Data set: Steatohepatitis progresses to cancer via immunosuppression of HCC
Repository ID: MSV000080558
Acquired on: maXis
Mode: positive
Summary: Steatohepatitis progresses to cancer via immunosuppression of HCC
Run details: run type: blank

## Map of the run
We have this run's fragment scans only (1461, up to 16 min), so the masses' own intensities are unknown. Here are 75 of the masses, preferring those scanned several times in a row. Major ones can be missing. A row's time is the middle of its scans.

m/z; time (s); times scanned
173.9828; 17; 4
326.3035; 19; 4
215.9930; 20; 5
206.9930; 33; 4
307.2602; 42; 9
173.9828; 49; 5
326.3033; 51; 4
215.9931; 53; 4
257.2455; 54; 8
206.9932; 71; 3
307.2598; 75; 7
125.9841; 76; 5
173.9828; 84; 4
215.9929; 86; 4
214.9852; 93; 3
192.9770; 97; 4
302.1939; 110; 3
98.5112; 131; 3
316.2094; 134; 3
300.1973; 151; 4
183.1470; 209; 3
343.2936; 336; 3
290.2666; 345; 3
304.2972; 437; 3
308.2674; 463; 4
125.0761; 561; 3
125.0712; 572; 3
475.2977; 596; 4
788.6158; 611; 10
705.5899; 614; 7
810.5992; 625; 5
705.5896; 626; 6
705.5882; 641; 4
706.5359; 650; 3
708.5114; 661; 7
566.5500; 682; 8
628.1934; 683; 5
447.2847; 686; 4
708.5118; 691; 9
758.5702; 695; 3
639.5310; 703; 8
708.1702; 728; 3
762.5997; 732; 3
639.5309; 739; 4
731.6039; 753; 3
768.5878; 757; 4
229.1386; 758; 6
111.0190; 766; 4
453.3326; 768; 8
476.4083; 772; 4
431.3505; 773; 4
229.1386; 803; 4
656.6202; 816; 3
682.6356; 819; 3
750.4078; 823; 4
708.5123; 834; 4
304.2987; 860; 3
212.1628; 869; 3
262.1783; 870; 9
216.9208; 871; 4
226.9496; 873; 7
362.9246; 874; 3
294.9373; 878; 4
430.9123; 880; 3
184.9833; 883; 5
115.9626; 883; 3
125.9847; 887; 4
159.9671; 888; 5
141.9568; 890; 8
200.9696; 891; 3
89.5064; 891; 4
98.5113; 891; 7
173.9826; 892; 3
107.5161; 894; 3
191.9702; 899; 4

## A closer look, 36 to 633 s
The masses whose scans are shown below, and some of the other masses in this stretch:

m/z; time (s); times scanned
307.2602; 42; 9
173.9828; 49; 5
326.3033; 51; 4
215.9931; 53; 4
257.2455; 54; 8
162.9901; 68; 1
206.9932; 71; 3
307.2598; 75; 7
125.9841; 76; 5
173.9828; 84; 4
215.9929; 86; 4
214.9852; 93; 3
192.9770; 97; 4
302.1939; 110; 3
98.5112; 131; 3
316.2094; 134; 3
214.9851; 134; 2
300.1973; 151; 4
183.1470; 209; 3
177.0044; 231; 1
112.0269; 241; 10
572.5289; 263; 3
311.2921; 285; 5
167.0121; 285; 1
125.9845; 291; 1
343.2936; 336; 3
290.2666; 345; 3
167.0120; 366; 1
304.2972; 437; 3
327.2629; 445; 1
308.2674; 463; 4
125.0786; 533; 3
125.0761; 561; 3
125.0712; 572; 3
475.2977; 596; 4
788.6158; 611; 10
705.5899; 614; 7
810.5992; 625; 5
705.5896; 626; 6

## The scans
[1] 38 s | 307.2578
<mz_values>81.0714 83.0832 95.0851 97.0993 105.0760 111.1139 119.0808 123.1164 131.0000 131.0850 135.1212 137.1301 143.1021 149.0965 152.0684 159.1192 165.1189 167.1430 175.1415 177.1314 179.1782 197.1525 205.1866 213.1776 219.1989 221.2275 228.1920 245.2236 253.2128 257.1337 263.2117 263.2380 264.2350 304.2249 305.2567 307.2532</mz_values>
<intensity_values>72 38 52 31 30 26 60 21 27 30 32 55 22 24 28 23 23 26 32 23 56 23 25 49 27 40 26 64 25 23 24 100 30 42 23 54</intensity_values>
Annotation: Low-mass fragments fit 81.0714 C6H9+.

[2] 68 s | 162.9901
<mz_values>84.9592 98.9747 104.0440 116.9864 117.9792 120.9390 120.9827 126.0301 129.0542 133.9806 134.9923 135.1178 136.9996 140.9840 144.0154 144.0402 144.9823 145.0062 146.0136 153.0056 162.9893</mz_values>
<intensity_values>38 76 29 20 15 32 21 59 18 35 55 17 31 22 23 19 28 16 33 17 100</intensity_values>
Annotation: Likely inorganic or metal-containing ion. A better scan would help confirm this.

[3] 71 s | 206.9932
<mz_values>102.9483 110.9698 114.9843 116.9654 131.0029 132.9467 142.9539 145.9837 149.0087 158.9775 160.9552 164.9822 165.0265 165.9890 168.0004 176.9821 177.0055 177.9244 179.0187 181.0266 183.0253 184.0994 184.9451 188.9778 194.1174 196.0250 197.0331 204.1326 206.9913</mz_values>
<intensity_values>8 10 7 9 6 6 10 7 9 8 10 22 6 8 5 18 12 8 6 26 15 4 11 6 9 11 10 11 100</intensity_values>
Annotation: Neutral losses: CH2O to 176.9821, C2H2O to 164.9822.

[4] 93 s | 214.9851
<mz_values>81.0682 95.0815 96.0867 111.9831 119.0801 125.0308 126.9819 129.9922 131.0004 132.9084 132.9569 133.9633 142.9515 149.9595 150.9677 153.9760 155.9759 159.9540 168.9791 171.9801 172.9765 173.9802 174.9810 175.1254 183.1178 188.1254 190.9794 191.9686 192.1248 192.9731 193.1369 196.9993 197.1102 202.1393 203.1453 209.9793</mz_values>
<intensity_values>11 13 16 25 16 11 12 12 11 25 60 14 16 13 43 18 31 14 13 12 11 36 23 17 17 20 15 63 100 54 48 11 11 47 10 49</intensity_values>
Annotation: Likely inorganic or metal-containing ion. A better scan would help confirm this.

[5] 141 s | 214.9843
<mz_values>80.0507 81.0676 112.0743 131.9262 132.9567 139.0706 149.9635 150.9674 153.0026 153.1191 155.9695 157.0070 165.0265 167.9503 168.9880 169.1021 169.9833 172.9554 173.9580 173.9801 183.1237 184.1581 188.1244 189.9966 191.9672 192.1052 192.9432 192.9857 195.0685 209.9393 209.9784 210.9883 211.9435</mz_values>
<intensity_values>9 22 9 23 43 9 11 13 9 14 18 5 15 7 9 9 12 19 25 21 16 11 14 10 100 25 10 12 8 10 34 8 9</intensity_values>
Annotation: Neutral losses: CH2O2 + H2O to 150.9674.

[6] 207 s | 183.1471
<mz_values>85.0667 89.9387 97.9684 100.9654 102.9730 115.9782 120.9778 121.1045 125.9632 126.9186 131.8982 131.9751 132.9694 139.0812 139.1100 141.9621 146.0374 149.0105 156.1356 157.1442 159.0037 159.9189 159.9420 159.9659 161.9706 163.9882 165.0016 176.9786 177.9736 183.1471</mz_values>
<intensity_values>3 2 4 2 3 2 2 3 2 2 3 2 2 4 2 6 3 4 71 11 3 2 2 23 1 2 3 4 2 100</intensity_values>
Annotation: The ion is C10H19N2O+. A better scan would help confirm this. Much of the strong signal is not assigned to this ion.

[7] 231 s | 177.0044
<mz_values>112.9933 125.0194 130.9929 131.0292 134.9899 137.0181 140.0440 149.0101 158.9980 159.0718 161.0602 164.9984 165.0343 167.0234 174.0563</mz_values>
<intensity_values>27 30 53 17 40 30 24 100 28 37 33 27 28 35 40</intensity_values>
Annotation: Neutral losses: CO to 149.0101.

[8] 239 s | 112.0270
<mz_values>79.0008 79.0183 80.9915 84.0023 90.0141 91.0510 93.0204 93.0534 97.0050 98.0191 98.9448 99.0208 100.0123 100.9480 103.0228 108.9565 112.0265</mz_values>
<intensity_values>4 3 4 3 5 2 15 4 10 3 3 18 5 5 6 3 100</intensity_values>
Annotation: Not annotated.

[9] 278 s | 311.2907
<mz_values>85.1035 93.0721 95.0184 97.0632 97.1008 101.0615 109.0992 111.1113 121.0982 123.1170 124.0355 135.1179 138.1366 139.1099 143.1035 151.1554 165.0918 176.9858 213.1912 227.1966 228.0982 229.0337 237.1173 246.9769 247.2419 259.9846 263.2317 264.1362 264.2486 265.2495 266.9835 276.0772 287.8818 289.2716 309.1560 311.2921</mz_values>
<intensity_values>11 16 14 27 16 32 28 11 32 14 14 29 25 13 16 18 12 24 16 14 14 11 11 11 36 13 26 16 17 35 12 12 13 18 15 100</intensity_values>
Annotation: Ion formula probably C20H39O2+. A better scan would help confirm this. Much of the strong signal is not assigned to this ion.

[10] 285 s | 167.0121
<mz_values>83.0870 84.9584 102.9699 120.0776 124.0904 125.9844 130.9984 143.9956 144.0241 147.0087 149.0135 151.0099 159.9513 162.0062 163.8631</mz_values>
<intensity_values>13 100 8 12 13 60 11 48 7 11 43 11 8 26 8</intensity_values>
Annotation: Likely inorganic or metal-containing ion.

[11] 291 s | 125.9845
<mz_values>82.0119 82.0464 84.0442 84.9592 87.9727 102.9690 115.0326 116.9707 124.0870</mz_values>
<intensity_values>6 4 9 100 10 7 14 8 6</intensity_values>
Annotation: Reads as calcium adduct ion (CaC3H4NO2+).

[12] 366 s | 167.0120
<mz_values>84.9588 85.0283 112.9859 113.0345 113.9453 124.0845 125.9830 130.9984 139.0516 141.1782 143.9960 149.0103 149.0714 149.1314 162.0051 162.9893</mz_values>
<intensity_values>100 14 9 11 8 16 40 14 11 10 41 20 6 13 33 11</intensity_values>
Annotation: Likely inorganic or metal-containing ion.

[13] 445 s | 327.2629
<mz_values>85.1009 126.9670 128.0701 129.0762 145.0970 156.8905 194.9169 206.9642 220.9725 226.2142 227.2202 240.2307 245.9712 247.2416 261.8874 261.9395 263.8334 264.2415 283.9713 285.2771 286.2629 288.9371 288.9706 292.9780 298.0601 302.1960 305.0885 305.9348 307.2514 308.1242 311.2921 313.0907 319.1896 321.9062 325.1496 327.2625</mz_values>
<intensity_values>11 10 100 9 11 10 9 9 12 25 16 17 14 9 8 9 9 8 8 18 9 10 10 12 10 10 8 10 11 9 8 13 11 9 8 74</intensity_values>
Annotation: Candidate ion formulas, none certain: C18H35N2O3+ 0.12. Low-mass fragments fit 85.1009 C6H13+.

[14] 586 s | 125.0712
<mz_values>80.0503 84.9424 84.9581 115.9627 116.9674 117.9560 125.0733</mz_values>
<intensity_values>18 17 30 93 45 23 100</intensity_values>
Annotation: C6H9N2O+; most likely C6H8N2O as [M+H]+. No structure assigned.

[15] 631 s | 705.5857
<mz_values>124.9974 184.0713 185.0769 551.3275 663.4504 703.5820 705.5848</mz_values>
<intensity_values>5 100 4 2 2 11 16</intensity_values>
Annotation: The ion is C39H82N2O6P+. Likely class: Sphingolipids. A better scan would help confirm this.
Assigned peaks: 705.5848: C39H82N2O6P+ (precursor); 184.0713: C5H15NO4P+; 124.9974: C4HN2O3+

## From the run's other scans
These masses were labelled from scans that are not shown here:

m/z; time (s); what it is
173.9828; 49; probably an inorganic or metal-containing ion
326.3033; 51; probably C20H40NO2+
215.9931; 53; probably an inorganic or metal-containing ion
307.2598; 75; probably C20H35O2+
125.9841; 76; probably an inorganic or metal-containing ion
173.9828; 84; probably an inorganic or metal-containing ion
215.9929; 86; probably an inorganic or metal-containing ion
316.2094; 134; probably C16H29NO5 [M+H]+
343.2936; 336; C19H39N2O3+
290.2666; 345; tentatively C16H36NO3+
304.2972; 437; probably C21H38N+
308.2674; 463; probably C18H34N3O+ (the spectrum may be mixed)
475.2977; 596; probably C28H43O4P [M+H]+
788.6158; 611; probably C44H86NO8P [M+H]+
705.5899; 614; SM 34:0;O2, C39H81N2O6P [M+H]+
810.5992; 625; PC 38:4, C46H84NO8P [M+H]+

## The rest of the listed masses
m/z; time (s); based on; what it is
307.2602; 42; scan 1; no label
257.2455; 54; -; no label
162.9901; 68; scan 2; probably an inorganic or metal-containing ion
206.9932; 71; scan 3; no label
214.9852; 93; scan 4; probably an inorganic or metal-containing ion
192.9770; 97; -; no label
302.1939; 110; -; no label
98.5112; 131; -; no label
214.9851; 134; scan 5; no label
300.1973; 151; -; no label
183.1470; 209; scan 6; probably C10H19N2O+ (the spectrum may be mixed)
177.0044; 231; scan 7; no label
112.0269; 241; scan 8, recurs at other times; no label (perhaps background, or a peak's tail)
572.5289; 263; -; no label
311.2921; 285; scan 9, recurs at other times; tentatively C20H39O2+ (the spectrum may be mixed) (perhaps background, or a peak's tail)
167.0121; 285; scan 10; probably an inorganic or metal-containing ion
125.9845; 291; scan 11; probably a calcium adduct ion
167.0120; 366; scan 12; probably an inorganic or metal-containing ion
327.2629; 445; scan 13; no label
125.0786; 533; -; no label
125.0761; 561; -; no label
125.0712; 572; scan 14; probably C6H8N2O [M+H]+
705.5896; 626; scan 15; probably C39H82N2O6P+